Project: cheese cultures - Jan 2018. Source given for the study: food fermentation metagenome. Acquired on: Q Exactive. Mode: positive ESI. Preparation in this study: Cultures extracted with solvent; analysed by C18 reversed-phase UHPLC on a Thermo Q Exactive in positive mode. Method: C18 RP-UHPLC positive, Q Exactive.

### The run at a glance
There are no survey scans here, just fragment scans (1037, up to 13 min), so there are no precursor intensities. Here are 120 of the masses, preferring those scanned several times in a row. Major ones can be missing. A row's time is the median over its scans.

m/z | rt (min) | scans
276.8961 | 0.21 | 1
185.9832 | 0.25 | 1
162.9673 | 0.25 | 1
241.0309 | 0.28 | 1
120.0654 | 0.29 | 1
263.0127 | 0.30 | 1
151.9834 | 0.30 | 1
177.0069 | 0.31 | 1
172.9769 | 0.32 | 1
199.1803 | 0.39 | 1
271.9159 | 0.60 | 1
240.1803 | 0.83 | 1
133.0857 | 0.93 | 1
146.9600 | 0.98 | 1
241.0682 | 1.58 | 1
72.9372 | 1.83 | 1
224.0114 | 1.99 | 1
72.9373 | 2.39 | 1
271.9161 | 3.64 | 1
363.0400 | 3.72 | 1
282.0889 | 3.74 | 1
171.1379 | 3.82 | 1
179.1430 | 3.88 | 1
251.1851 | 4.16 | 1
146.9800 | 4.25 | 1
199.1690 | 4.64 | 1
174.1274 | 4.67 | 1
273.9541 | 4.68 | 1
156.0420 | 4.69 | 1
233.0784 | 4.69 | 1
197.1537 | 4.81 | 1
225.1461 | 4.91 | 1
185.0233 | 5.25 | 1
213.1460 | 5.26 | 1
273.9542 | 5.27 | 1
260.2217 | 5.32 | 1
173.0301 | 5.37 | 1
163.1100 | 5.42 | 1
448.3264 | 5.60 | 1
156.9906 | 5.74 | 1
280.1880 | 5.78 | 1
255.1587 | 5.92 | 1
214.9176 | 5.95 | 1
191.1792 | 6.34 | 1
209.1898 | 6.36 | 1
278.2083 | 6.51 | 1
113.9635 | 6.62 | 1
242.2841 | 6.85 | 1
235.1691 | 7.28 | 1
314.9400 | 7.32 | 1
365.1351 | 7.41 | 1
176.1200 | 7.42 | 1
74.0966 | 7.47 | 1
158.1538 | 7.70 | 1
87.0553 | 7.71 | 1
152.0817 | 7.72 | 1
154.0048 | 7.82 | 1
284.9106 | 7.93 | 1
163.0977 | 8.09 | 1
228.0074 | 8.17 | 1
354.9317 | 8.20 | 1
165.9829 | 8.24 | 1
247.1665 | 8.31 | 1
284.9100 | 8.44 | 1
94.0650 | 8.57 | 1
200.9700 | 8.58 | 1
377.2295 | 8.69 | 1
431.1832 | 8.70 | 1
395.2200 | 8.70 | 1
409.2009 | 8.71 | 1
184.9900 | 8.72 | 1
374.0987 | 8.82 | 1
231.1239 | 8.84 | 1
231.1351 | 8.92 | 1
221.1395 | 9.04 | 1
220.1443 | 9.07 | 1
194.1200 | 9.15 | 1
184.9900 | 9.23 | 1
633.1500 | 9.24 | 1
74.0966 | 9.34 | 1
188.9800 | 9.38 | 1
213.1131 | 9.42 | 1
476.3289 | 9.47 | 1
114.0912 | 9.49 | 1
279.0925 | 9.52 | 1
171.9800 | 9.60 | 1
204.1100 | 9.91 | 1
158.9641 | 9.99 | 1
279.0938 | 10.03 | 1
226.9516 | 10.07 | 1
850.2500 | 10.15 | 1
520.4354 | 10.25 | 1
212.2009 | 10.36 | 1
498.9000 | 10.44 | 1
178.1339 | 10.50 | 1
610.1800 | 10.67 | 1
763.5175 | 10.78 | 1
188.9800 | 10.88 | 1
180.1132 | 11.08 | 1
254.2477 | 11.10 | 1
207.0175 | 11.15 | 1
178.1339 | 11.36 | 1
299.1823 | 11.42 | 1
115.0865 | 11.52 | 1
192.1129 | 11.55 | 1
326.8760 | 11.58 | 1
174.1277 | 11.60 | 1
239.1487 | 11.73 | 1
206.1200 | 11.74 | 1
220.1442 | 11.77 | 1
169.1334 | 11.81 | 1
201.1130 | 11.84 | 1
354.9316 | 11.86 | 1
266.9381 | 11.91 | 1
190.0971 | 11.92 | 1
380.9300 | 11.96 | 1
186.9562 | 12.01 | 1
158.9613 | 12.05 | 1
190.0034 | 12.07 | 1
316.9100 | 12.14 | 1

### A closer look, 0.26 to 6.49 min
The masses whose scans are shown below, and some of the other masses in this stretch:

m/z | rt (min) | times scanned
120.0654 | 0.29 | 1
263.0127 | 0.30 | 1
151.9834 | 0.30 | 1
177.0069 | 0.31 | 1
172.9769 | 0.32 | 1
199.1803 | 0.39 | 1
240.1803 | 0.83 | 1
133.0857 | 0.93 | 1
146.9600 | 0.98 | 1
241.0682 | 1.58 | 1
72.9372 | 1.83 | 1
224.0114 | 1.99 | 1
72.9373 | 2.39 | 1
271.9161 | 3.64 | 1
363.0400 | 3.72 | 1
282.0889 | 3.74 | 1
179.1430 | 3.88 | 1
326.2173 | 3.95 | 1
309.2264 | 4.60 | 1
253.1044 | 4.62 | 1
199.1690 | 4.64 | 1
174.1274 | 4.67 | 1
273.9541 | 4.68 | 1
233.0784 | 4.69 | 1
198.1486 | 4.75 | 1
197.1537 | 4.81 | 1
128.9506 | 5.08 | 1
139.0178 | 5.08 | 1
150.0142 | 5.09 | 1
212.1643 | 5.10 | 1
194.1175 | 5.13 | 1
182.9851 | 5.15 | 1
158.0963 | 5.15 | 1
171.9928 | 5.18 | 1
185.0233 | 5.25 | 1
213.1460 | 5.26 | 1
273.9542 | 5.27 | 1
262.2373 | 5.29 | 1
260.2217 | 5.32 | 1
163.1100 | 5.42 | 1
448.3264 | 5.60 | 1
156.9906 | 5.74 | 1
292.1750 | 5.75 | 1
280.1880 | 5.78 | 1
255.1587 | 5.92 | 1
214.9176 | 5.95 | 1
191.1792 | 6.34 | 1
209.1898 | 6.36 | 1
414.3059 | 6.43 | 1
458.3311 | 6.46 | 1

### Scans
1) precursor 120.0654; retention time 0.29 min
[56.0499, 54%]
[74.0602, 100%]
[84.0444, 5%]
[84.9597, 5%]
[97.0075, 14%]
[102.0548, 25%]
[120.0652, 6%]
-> Likely formula C4H9NO3 ([M+H]+, ion C4H10NO3+). Likely class: Carboxylic acids and derivatives.
Peak assignments:
56.0499 C3H6N+ (loss of CH2O2 + H2O)
74.0602 C3H8NO+ (loss of CH2O2)
84.0444 C4H6NO+ (loss of 2 H2O)
102.0548 C4H8NO2+ (loss of H2O)
120.0652 precursor
Ranked candidates for C4H9NO3 [M+H]+:
threonine, CC(O)C(N)C(=O)O (0.16)
other (0.84)

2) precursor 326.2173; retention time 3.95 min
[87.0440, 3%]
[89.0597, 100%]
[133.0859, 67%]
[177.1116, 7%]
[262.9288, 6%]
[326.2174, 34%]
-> Likely formula C14H28O7 ([M+NH4]+, ion C14H32NO7+).
Peak assignments:
89.0597 C4H9O2+
133.0859 C6H13O3+
177.1116 C8H17O4+
326.2174 precursor
Ranked candidates:
21-Crown-7, C1COCCOCCOCCOCCOCCOCCO1 as [M+NH4]+ (0.45)
C=COCCOCCOCCOCCOCCOCCO as [M+NH4]+ (0.12)
2-methyl-1,3,6,9,12,15,18-heptaoxacycloicosane, CC1OCCOCCOCCOCCOCCOCCO1 as [M+NH4]+ (0.07)
NCCOCCOCCOCCOCCOCCOCCO as [M+H]+ (0.03)
other (0.33)

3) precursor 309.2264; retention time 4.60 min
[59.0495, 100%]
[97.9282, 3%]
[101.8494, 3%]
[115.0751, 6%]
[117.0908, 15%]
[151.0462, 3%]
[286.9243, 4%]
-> Likely formula C15H32O6 ([M+H]+, ion C15H33O6+). Likely class: Organooxygen compounds.
Peak assignments:
59.0495 C3H7O+
115.0751 C6H11O2+
117.0908 C6H13O2+
Ranked candidates for C15H32O6 [M+H]+:
PPG (5), CC(O)COC(C)COC(C)COC(C)COC(C)CO (0.28)
CC(O)COCC(C)OC(C)COCC(C)OC(C)CO (0.08)
CC(O)COC(C)COCC(C)OCC(C)OCC(C)O (0.04)
OCCCOCCCOCCCOCCCOCCCO (0.03)
other (0.57)

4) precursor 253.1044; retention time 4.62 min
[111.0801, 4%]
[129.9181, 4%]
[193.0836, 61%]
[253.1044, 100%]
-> Composition C11H18NaO5+; not identified further.
Peak assignments:
111.0801 C7H11O+
193.0836 C9H14NaO3+ (loss of C2H4O2)
253.1044 precursor

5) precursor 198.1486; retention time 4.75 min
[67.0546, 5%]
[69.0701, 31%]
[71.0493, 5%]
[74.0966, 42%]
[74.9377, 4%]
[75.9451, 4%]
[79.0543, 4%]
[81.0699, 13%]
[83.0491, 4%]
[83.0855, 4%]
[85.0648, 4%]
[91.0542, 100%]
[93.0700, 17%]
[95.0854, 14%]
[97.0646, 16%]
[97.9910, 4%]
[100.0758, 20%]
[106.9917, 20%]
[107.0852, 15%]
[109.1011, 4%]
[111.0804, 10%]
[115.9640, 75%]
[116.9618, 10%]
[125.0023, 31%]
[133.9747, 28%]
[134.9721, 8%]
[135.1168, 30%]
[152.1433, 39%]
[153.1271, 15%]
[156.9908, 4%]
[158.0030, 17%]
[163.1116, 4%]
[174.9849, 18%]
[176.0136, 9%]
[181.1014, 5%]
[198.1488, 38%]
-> Composition C11H20NO2+; not identified further.
Peak assignments:
67.0546 C5H7+
69.0701 C5H9+
71.0493 C4H7O+
79.0543 C6H7+
81.0699 C6H9+
83.0855 C6H11+
91.0542 C7H7+
93.0700 C7H9+
95.0854 C7H11+
97.0646 C6H9O+
107.0852 C8H11+ (loss of C3H9NO2)
109.1011 C8H13+ (loss of C3H7NO2)
111.0804 C7H11O+ (loss of C4H9NO)
135.1168 C10H15+ (loss of CH5NO2)
152.1433 C10H18N+ (loss of CH2O2)
153.1271 C10H17O+ (loss of CH3NO)
198.1488 precursor

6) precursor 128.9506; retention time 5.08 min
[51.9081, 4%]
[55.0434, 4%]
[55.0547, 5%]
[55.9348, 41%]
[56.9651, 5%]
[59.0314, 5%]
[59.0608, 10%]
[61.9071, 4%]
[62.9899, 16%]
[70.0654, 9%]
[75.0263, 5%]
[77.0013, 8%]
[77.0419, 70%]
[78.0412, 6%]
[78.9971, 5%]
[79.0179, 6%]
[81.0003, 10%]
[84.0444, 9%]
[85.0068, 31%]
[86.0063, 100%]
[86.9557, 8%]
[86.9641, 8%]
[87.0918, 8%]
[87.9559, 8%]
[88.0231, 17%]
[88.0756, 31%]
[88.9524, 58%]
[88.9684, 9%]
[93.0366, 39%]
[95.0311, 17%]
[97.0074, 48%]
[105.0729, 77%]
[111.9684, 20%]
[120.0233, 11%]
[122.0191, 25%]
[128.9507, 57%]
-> Best ion formula, uncertain: C2H3Cl2O2+. The call may need more than this one scan. Some main peaks are unassigned, so the spectrum may be mixed.

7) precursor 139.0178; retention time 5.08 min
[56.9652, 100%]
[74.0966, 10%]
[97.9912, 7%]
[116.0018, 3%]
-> Likely inorganic or metal-containing ion.

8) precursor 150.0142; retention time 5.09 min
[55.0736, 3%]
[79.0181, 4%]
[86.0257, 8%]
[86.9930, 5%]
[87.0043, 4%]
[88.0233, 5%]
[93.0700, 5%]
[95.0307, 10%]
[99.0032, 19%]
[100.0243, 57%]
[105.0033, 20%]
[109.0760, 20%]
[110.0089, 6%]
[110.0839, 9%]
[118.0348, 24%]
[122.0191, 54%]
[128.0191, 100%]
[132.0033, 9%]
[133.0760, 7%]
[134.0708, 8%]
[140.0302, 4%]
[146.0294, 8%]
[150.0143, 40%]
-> Mass differences fit CO to 122.0191. Formula: undetermined. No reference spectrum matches.

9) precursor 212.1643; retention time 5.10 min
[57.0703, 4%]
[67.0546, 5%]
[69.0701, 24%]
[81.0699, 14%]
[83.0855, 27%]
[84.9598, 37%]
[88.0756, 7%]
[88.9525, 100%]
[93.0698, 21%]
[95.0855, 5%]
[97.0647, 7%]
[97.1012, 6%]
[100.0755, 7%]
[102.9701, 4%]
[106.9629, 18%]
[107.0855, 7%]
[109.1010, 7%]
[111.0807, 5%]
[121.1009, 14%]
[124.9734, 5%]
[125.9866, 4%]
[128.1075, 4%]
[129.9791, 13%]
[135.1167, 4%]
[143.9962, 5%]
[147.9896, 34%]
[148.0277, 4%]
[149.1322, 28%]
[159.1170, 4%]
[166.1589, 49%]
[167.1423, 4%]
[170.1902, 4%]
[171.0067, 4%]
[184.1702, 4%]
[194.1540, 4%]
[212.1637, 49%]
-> Composition C12H22NO2+; not identified further. A better scan would help confirm this.

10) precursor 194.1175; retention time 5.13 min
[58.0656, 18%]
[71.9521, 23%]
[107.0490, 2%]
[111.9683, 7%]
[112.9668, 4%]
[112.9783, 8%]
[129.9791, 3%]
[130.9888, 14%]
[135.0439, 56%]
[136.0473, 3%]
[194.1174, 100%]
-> Likely formula C11H16NO2 ([M]+, ion C11H16NO2+).
Peak assignments:
58.0656 C3H8N+
107.0490 C7H7O+ (loss of C4H9NO)
135.0439 C8H7O2+ (loss of C3H9N)
194.1174 precursor
Ranked candidates for C11H16NO2 [M]+:
(4-carboxyphenyl)methyl-trimethylazanium, C[N+](C)(C)Cc1ccc(C(=O)O)cc1 (0.48)
(3-carboxyphenyl)methyl-trimethylazanium, C[N+](C)(C)Cc1cccc(C(=O)O)c1 (0.03)
other (0.49)

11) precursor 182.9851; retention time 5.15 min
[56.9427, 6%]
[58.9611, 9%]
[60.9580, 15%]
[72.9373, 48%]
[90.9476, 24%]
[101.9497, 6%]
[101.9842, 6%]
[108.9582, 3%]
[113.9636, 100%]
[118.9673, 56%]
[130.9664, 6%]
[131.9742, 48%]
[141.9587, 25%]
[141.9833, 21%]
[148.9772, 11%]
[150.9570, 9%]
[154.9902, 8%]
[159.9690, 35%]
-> Likely inorganic or metal-containing ion.

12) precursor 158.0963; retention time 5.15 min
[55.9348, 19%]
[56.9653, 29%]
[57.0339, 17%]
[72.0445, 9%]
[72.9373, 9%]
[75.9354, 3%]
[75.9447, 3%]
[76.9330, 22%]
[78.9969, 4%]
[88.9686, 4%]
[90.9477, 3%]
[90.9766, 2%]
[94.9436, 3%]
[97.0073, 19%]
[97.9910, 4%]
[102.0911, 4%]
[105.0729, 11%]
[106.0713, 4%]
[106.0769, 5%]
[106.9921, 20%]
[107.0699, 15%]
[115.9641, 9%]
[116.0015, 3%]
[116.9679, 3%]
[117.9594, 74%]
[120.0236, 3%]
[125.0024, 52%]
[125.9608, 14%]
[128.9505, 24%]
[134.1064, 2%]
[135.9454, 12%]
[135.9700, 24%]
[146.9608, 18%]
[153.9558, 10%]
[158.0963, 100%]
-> Best ion formula, uncertain: C11H12N+. This ion alone may not settle the call. Some main peaks are unassigned, so the spectrum may be mixed.

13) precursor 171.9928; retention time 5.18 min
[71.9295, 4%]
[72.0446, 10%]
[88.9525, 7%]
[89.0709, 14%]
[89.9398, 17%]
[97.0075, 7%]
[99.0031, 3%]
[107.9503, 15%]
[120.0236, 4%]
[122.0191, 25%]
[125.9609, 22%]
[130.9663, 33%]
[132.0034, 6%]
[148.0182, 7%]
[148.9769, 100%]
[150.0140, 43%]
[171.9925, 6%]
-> Likely inorganic or metal-containing ion.

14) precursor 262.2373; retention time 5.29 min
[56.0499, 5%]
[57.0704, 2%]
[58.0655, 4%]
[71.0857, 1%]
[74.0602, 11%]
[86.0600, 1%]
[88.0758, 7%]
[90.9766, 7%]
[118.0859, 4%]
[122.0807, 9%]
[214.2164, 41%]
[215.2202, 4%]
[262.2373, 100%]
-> Composition C14H32NO3+; not identified further. Likely class: Organonitrogen compounds.
Peak assignments:
56.0499 C3H6N+
57.0704 C4H9+
58.0655 C3H8N+
74.0602 C3H8NO+
88.0758 C4H10NO+
118.0859 C5H12NO2+
122.0807 C4H12NO3+
214.2164 C13H28NO+ (loss of CH4O2)
262.2373 precursor

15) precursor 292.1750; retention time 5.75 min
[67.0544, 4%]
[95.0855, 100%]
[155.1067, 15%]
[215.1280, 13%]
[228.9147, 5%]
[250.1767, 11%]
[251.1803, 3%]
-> Likely formula C13H22O6 ([M+NH4]+, ion C13H26NO6+). Likely class: Carboxylic acids and derivatives.
Peak assignments:
95.0855 C7H11+
155.1067 C9H15O2+
215.1280 C11H19O4+ (loss of C2H7NO2)

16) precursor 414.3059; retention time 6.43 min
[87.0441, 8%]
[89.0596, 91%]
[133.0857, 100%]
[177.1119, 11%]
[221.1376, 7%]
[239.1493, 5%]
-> Likely formula C19H40O8 ([M+NH4]+, ion C19H44NO8+). Likely class: Organooxygen compounds.
Peak assignments:
87.0441 C4H7O2+
89.0596 C4H9O2+
133.0857 C6H13O3+
177.1119 C8H17O4+
221.1376 C10H21O5+
239.1493 C10H23O6+
Ranked candidates for C19H40O8 [M+NH4]+:
CCC(C)COCCOCCOCCOCCOCCOCCOCCO (0.15)
CCCCCOCCOCCOCCOCCOCCOCCOCCO (0.08)
CC(C)CCOCCOCCOCCOCCOCCOCCOCCO (0.05)
other (0.72)

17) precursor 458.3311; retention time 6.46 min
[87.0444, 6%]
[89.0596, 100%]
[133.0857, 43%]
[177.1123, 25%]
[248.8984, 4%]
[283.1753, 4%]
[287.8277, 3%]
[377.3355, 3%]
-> Likely formula C21H44O9 ([M+NH4]+, ion C21H48NO9+). Likely class: Organooxygen compounds.
Peak assignments:
87.0444 C4H7O2+
89.0596 C4H9O2+
133.0857 C6H13O3+
177.1123 C8H17O4+
Ranked candidates for C21H44O9 [M+NH4]+:
CCCCOCC(C)OCCOCCOCCOCCOCCOCCOCCO (in silico) (0.10)
CCCCCOCCOCCOCCOCCOCCOCCOCCOCCO (0.10)
CCC(C)COCCOCCOCCOCCOCCOCCOCCOCCO (0.06)
CC(C)CCOCCOCCOCCOCCOCCOCCOCCOCCO (0.05)
other (0.69)

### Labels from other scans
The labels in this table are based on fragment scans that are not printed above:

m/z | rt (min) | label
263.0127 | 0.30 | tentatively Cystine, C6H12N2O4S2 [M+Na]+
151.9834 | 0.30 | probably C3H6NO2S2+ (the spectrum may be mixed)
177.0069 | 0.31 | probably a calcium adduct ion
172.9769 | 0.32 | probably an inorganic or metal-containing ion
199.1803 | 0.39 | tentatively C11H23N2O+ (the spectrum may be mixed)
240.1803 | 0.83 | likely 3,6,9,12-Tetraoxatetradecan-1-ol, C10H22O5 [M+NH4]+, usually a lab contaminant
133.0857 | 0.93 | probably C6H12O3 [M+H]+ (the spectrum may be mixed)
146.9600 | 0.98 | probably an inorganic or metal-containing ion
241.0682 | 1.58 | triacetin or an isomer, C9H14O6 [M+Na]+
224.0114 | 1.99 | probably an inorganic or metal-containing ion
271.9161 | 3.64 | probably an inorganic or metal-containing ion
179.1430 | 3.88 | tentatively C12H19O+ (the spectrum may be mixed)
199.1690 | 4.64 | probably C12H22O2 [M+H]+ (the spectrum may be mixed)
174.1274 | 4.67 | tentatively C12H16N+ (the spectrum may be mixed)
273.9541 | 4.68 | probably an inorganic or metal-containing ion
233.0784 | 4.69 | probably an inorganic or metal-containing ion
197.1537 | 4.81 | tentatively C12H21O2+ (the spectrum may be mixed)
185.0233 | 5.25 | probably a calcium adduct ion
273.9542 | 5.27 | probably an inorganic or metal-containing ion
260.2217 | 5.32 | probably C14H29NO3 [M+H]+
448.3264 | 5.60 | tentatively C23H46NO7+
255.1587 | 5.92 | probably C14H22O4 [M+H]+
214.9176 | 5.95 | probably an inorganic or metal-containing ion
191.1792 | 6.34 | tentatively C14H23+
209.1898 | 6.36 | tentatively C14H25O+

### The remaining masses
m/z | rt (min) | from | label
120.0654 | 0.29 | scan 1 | probably C4H9NO3 [M+H]+
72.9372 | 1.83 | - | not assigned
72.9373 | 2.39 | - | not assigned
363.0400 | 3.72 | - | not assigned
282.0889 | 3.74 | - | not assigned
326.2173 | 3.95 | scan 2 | probably C14H28O7 [M+NH4]+
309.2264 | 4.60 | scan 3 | probably C15H32O6 [M+H]+
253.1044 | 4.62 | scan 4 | C11H18NaO5+
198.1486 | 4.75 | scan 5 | C11H20NO2+
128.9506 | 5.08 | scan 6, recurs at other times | tentatively C2H3Cl2O2+ (the spectrum may be mixed) (perhaps background, or a peak's tail)
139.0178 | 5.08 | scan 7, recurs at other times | probably an inorganic or metal-containing ion (perhaps background, or a peak's tail)
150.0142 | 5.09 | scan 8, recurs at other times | not assigned (perhaps background, or a peak's tail)
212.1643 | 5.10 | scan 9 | probably C12H22NO2+
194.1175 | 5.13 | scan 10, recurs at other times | probably C11H16NO2 [M]+ (perhaps background, or a peak's tail)
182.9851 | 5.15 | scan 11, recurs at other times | probably an inorganic or metal-containing ion (perhaps background, or a peak's tail)
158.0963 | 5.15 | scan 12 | tentatively C11H12N+ (the spectrum may be mixed)
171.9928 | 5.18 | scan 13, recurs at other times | probably an inorganic or metal-containing ion (perhaps background, or a peak's tail)
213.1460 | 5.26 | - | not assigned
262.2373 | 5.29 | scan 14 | C14H32NO3+
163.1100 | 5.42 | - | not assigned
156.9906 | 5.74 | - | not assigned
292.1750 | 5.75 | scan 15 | probably C13H22O6 [M+NH4]+
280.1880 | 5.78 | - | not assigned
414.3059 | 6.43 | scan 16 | probably C19H40O8 [M+NH4]+
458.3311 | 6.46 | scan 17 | probably C21H44O9 [M+NH4]+